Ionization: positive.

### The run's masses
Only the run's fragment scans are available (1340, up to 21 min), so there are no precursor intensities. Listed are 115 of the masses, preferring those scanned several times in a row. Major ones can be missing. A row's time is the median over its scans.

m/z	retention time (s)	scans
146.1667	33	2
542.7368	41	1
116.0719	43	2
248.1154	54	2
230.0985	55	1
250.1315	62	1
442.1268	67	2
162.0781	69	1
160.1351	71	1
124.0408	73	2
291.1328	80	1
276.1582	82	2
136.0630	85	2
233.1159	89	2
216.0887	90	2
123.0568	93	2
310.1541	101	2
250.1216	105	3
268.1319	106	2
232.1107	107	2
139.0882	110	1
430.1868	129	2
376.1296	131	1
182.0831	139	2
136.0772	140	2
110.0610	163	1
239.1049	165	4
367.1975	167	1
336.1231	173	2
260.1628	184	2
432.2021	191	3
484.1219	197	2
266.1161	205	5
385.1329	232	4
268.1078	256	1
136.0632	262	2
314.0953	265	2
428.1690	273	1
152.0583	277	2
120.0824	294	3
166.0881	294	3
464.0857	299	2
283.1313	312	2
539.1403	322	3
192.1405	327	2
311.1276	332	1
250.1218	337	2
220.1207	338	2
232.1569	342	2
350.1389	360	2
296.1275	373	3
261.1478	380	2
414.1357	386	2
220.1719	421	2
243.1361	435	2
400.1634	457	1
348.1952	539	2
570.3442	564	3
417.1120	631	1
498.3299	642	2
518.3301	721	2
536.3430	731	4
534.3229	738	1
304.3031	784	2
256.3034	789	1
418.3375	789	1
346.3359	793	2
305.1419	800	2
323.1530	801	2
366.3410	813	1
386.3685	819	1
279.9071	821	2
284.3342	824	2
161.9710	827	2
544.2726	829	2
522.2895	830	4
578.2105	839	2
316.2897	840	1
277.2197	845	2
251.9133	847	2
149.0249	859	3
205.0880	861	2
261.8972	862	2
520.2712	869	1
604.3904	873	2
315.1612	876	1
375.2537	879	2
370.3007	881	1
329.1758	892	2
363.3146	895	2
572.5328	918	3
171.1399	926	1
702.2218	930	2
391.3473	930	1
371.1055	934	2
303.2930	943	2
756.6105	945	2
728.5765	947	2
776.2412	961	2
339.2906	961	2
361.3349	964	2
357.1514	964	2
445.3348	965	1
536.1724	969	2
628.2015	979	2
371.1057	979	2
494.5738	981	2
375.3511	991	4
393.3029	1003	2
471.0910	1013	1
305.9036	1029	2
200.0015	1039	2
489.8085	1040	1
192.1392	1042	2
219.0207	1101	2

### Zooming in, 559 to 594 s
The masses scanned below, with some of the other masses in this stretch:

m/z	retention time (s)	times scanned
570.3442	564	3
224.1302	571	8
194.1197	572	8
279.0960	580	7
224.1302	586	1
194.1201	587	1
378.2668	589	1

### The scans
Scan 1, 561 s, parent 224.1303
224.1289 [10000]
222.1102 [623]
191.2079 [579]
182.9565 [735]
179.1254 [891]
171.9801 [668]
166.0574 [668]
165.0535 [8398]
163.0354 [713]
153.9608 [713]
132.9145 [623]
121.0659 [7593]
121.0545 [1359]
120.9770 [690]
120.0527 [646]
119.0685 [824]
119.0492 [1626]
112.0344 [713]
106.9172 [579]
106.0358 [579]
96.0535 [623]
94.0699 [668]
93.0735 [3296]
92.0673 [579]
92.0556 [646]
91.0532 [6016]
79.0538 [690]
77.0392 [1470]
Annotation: Composition C12H18NO3+; not identified further. Estimated probability 0.99.
Peak assignments:
  165.0535: C9H9O3+ (loss of C3H9N)
  121.0659: C8H9O+ (loss of C4H9NO2)
  119.0492: C8H7O+ (loss of C4H11NO2)
  91.0532: C7H7+ (loss of C5H11NO3)
  79.0538: C6H7+ (loss of C6H11NO3)
  77.0392: C6H5+ (loss of C6H13NO3)

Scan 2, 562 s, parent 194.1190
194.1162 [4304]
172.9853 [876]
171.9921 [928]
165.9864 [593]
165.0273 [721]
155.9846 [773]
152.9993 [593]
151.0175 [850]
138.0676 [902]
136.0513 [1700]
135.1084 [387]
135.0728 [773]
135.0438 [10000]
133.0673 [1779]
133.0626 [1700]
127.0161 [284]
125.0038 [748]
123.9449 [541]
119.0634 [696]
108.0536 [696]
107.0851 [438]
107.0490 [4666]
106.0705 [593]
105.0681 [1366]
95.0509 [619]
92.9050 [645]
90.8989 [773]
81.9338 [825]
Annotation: Composition C11H16NO2+; not identified further. Estimated probability 0.94.
Peak assignments:
  194.1162: C11H16NO2+ (precursor)
  135.0438: C8H7O2+ (loss of C3H9N)
  107.0851: C8H11+ (loss of C3H5NO2)
  107.0490: C7H7O+ (loss of C4H9NO)
  105.0681: C8H9+ (loss of C3H7NO2)
  95.0509: C6H7O+ (loss of C5H9NO)

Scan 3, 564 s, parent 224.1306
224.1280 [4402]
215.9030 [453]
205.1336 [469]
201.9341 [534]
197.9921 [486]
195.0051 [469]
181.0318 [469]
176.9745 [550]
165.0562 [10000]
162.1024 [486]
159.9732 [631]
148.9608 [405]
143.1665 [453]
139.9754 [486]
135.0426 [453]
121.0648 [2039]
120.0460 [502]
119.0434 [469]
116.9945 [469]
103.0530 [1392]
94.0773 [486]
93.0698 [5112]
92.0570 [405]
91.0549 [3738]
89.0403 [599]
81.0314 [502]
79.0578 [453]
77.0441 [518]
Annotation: Composition C12H18NO3+; not identified further. Estimated probability 1.00.
Peak assignments:
  224.1280: C12H18NO3+ (precursor)
  165.0562: C9H9O3+ (loss of C3H9N)
  135.0426: C8H7O2+ (loss of C4H11NO)
  121.0648: C8H9O+ (loss of C4H9NO2)
  120.0460: C7H6NO+ (loss of C5H12O2)
  103.0530: C8H7+ (loss of C4H11NO3)
  93.0698: C7H9+ (loss of C5H9NO3)
  91.0549: C7H7+ (loss of C5H11NO3)
  89.0403: C7H5+ (loss of C5H13NO3)

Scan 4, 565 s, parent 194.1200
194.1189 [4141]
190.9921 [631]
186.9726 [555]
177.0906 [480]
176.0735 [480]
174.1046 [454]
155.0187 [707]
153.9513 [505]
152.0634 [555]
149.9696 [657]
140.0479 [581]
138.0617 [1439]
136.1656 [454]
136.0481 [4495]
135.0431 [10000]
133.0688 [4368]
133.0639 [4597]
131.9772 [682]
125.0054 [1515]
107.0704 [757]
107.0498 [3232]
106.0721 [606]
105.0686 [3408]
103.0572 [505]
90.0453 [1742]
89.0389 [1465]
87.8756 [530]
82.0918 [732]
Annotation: Composition C11H16NO2+; not identified further. Estimated probability 0.99.
Peak assignments:
  194.1189: C11H16NO2+ (precursor)
  177.0906: C11H13O2+ (loss of NH3)
  135.0431: C8H7O2+ (loss of C3H9N)
  133.0639: C9H9O+ (loss of C2H7NO)
  107.0498: C7H7O+ (loss of C4H9NO)
  105.0686: C8H9+ (loss of C3H7NO2)
  89.0389: C7H5+ (loss of C4H11NO2)

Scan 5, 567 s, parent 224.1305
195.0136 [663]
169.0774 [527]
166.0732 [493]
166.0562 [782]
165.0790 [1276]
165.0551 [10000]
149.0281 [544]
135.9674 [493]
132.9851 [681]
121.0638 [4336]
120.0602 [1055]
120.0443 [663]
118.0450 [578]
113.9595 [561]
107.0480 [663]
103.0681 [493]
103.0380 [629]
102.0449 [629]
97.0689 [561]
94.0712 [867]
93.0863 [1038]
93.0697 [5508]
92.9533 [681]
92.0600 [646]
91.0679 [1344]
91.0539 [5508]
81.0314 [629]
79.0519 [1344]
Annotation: Composition C12H18NO3+; not identified further. Estimated probability 1.00.
Peak assignments:
  165.0551: C9H9O3+ (loss of C3H9N)
  121.0638: C8H9O+ (loss of C4H9NO2)
  120.0443: C7H6NO+ (loss of C5H12O2)
  107.0480: C7H7O+ (loss of C5H11NO2)
  103.0380: C4H7O3+ (loss of C8H11N)
  93.0697: C7H9+ (loss of C5H9NO3)
  91.0539: C7H7+ (loss of C5H11NO3)

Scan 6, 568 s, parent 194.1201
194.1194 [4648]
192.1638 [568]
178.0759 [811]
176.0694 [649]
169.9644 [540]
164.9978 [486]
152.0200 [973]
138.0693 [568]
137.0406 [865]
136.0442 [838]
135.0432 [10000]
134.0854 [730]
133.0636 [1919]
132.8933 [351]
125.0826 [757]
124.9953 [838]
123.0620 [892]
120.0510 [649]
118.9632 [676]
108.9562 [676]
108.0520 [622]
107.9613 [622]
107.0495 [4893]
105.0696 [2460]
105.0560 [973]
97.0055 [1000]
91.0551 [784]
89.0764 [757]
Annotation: Composition C11H16NO2+; not identified further. Estimated probability 0.97.
Peak assignments:
  194.1194: C11H16NO2+ (precursor)
  135.0432: C8H7O2+ (loss of C3H9N)
  133.0636: C9H9O+ (loss of C2H7NO)
  107.0495: C7H7O+ (loss of C4H9NO)
  105.0696: C8H9+ (loss of C3H7NO2)
  91.0551: C7H7+ (loss of C4H9NO2)

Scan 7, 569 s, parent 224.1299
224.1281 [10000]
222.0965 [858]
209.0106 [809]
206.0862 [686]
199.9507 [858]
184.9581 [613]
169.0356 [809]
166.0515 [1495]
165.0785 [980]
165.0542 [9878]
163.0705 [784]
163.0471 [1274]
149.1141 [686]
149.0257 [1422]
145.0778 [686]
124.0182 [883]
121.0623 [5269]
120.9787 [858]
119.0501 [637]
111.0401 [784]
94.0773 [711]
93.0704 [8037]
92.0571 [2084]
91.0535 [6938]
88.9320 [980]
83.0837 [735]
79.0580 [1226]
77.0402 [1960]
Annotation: Composition C12H18NO3+; not identified further. Estimated probability 0.96.
Peak assignments:
  224.1281: C12H18NO3+ (precursor)
  166.0515: C8H8NO3+ (loss of C4H10)
  165.0542: C9H9O3+ (loss of C3H9N)
  119.0501: C8H7O+ (loss of C4H11NO2)
  93.0704: C7H9+ (loss of C5H9NO3)
  91.0535: C7H7+ (loss of C5H11NO3)
  83.0837: C6H11+ (loss of C6H7NO3)
  77.0402: C6H5+ (loss of C6H13NO3)

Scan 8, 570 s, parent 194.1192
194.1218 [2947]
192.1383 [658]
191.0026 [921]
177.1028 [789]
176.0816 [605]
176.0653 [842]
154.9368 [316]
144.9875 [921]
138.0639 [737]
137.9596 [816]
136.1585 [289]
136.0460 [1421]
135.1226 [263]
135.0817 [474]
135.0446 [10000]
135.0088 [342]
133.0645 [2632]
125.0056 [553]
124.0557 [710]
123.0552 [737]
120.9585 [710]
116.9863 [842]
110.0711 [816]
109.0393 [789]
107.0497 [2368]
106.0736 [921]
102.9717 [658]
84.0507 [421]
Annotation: Composition C11H16NO2+; not identified further. Estimated probability 0.97.
Peak assignments:
  135.0817: C9H11O+ (loss of C2H5NO)
  135.0446: C8H7O2+ (loss of C3H9N)
  133.0645: C9H9O+ (loss of C2H7NO)
  107.0497: C7H7O+ (loss of C4H9NO)

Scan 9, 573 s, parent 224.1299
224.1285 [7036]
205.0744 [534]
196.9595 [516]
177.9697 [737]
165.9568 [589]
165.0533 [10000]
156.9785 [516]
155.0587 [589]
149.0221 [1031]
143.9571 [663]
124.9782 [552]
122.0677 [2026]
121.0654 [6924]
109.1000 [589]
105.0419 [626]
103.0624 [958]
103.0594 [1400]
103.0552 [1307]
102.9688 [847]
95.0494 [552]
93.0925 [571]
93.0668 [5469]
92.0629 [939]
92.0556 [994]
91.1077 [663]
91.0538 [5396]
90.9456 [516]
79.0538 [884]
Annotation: Composition C12H18NO3+; not identified further. Estimated probability 0.92.
Peak assignments:
  224.1285: C12H18NO3+ (precursor)
  165.0533: C9H9O3+ (loss of C3H9N)
  121.0654: C8H9O+ (loss of C4H9NO2)
  109.1000: C8H13+ (loss of C4H5NO3)
  103.0552: C8H7+ (loss of C4H11NO3)
  95.0494: C6H7O+ (loss of C6H11NO2)
  91.0538: C7H7+ (loss of C5H11NO3)
  79.0538: C6H7+ (loss of C6H11NO3)

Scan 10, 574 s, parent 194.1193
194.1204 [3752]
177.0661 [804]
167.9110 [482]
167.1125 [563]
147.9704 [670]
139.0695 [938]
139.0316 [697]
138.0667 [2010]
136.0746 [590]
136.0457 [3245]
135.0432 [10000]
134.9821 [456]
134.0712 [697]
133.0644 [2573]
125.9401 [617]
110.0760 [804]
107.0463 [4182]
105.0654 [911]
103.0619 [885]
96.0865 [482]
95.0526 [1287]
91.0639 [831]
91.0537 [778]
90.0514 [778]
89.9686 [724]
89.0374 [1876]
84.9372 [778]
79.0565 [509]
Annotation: Composition C11H16NO2+; not identified further. Estimated probability 0.97.
Peak assignments:
  136.0746: C8H10NO+ (loss of C3H6O)
  135.0432: C8H7O2+ (loss of C3H9N)
  133.0644: C9H9O+ (loss of C2H7NO)
  91.0537: C7H7+ (loss of C4H9NO2)
  89.0374: C7H5+ (loss of C4H11NO2)

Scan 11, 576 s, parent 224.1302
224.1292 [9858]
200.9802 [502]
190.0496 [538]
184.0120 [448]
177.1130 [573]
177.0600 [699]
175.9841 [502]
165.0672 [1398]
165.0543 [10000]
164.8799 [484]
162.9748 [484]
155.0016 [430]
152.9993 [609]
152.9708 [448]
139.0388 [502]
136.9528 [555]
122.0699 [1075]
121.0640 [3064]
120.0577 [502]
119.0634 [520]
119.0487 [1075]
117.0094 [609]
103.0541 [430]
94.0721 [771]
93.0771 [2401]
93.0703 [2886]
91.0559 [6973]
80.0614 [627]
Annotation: Composition C12H18NO3+; not identified further. Estimated probability 0.98.
Peak assignments:
  224.1292: C12H18NO3+ (precursor)
  165.0543: C9H9O3+ (loss of C3H9N)
  139.0388: C7H7O3+ (loss of C5H11N)
  121.0640: C8H9O+ (loss of C4H9NO2)
  119.0487: C8H7O+ (loss of C4H11NO2)
  103.0541: C8H7+ (loss of C4H11NO3)
  93.0703: C7H9+ (loss of C5H9NO3)
  91.0559: C7H7+ (loss of C5H11NO3)

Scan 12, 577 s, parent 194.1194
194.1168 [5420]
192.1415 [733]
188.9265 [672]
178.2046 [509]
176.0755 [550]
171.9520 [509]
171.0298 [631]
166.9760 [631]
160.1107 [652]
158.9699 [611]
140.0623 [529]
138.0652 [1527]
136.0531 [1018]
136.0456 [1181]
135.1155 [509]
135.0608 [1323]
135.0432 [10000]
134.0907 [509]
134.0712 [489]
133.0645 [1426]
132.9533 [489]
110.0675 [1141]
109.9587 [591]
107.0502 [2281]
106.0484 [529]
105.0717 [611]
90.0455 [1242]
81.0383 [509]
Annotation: Composition C11H16NO2+; not identified further. Estimated probability 0.96.
Peak assignments:
  194.1168: C11H16NO2+ (precursor)
  135.1155: C10H15+ (loss of CHNO2)
  135.0432: C8H7O2+ (loss of C3H9N)
  133.0645: C9H9O+ (loss of C2H7NO)
  107.0502: C7H7O+ (loss of C4H9NO)
  105.0717: C8H9+ (loss of C3H7NO2)

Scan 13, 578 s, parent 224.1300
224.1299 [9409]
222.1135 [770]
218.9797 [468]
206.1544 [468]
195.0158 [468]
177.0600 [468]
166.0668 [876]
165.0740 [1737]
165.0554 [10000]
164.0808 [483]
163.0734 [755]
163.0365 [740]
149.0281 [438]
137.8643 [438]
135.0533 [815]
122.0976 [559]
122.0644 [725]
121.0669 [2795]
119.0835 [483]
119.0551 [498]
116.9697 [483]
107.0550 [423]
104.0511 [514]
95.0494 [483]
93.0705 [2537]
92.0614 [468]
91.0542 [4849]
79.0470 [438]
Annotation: Composition C12H18NO3+; not identified further. Estimated probability 0.97.
Peak assignments:
  224.1299: C12H18NO3+ (precursor)
  165.0554: C9H9O3+ (loss of C3H9N)
  122.0976: C8H12N+ (loss of C4H6O3)
  104.0511: C7H6N+ (loss of C5H12O3)
  95.0494: C6H7O+ (loss of C6H11NO2)
  93.0705: C7H9+ (loss of C5H9NO3)
  91.0542: C7H7+ (loss of C5H11NO3)

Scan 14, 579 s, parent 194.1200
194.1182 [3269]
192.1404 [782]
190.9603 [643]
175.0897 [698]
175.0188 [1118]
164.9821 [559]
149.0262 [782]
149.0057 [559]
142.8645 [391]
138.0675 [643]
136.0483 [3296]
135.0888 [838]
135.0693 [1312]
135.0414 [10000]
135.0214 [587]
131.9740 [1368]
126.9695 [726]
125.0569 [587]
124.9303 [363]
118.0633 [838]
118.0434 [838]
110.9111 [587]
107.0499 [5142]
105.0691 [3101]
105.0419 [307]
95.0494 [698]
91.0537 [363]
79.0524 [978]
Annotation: Ion C11H16NO2+, likely [M+H]+ of C11H15NO2; structure open. Much of the strong signal is not assigned to this ion.

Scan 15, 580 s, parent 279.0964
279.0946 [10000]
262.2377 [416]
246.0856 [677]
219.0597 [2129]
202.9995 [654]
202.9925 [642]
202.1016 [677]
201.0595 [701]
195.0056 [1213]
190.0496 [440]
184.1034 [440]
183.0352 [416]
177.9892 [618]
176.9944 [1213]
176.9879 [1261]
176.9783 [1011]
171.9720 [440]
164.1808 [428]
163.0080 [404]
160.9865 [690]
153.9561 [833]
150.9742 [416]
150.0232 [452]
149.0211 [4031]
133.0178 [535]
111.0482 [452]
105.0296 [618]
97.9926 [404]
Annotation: Ion formula probably C18H16OP+. A better scan would help confirm this.

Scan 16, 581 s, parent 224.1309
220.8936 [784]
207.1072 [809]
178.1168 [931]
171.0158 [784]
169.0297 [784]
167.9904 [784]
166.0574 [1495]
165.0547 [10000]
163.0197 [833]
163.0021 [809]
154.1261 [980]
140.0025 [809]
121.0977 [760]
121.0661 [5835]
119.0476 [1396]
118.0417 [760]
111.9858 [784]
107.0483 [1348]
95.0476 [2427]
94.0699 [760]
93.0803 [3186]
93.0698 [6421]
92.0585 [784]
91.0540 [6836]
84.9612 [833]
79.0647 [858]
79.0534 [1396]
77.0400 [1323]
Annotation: Composition C12H18NO3+; not identified further. Estimated probability 0.92.
Peak assignments:
  165.0547: C9H9O3+ (loss of C3H9N)
  121.0661: C8H9O+ (loss of C4H9NO2)
  119.0476: C8H7O+ (loss of C4H11NO2)
  107.0483: C7H7O+ (loss of C5H11NO2)
  95.0476: C6H7O+ (loss of C6H11NO2)
  93.0698: C7H9+ (loss of C5H9NO3)
  91.0540: C7H7+ (loss of C5H11NO3)
  79.0534: C6H7+ (loss of C6H11NO3)
  77.0400: C6H5+ (loss of C6H13NO3)

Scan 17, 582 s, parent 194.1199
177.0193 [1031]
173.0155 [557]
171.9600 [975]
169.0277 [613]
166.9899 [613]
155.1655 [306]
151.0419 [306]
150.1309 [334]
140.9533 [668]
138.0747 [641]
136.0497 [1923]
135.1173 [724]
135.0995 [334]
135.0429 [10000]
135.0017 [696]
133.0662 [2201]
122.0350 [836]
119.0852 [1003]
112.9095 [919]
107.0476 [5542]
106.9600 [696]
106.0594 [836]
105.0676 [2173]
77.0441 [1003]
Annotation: Composition C11H16NO2+; not identified further. Estimated probability 0.97.
Peak assignments:
  135.1173: C10H15+ (loss of CHNO2)
  135.0429: C8H7O2+ (loss of C3H9N)
  133.0662: C9H9O+ (loss of C2H7NO)
  119.0852: C9H11+ (loss of C2H5NO2)
  107.0476: C7H7O+ (loss of C4H9NO)

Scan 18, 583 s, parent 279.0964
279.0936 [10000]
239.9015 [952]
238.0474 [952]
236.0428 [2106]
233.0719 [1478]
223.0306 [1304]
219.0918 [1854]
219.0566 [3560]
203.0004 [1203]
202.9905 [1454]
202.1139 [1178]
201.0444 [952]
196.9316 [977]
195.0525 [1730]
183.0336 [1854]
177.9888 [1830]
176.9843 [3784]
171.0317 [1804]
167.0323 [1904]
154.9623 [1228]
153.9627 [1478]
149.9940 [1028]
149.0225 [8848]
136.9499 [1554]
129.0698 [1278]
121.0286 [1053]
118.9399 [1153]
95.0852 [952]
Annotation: Ion formula probably C18H16OP+. A better scan would help confirm this. Much of the strong signal is not assigned to this ion.

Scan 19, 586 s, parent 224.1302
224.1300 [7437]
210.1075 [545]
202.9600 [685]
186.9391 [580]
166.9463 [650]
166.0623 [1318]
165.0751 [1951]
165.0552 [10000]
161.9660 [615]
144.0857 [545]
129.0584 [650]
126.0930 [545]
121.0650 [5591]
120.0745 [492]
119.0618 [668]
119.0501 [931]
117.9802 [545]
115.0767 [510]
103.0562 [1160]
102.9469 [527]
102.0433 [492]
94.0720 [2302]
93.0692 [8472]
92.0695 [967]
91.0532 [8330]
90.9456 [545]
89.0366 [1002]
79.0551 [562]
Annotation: Composition C12H18NO3+; not identified further. Estimated probability 0.98.
Peak assignments:
  224.1300: C12H18NO3+ (precursor)
  165.0552: C9H9O3+ (loss of C3H9N)
  126.0930: C7H12NO+ (loss of C5H6O2)
  121.0650: C8H9O+ (loss of C4H9NO2)
  119.0501: C8H7O+ (loss of C4H11NO2)
  115.0767: C6H11O2+ (loss of C6H7NO)
  103.0562: C8H7+ (loss of C4H11NO3)
  93.0692: C7H9+ (loss of C5H9NO3)
  92.0695: C3H10NO2+ (loss of C9H8O)
  91.0532: C7H7+ (loss of C5H11NO3)
  79.0551: C6H7+ (loss of C6H11NO3)

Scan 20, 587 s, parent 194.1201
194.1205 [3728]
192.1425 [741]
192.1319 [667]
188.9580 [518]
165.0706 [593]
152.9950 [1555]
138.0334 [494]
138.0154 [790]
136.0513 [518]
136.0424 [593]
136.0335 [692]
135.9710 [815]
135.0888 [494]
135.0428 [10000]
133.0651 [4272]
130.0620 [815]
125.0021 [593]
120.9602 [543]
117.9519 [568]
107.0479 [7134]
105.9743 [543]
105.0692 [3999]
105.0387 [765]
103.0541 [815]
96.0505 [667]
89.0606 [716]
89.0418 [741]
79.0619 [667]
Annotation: Composition C11H16NO2+; not identified further. Estimated probability 0.98.
Peak assignments:
  135.0428: C8H7O2+ (loss of C3H9N)
  133.0651: C9H9O+ (loss of C2H7NO)
  107.0479: C7H7O+ (loss of C4H9NO)
  105.0692: C8H9+ (loss of C3H7NO2)
  103.0541: C8H7+ (loss of C3H9NO2)

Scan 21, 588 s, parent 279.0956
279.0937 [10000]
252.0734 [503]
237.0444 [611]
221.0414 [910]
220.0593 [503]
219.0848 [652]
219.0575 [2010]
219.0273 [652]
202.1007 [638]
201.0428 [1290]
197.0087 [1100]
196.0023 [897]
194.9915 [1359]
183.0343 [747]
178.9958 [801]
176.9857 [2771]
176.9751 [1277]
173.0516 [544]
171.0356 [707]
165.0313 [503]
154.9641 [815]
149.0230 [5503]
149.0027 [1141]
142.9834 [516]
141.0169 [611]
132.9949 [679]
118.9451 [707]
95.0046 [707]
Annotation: Ion formula probably C18H16OP+. A better scan would help confirm this. Much of the strong signal is not assigned to this ion.

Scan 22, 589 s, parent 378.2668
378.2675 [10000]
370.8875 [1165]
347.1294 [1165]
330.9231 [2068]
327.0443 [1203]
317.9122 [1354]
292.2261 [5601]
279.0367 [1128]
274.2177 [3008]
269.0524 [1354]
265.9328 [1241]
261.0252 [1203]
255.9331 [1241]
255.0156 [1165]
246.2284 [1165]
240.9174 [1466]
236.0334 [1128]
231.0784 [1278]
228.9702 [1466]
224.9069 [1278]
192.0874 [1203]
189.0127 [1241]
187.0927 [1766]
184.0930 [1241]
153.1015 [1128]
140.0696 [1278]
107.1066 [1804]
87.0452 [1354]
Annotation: Ion formula probably C22H36NO4+. Much of the strong signal is not assigned to this ion.

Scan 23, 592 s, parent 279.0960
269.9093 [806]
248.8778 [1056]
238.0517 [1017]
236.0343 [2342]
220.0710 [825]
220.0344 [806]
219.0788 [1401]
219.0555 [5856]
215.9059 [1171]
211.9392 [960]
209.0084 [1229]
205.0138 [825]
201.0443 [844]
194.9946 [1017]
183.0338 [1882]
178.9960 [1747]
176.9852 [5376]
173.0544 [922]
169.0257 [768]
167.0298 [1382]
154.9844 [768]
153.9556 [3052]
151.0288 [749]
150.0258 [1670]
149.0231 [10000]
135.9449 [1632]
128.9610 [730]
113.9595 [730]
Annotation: Ion formula probably C18H16OP+. A better scan would help confirm this. Much of the strong signal is not assigned to this ion.

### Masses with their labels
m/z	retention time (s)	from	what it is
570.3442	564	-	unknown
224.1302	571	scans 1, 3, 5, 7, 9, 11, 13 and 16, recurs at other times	C12H18NO3+ (perhaps background, or a peak's tail)
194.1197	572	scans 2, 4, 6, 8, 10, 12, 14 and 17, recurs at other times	probably C11H15NO2 [M+H]+ (the spectrum may be mixed) (perhaps background, or a peak's tail)
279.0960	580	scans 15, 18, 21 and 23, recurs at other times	tentatively C18H16OP+ (perhaps background, or a peak's tail)
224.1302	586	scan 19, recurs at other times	C12H18NO3+ (perhaps background, or a peak's tail)
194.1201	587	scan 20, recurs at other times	C11H16NO2+ (perhaps background, or a peak's tail)
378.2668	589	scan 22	tentatively C22H36NO4+ (the spectrum may be mixed)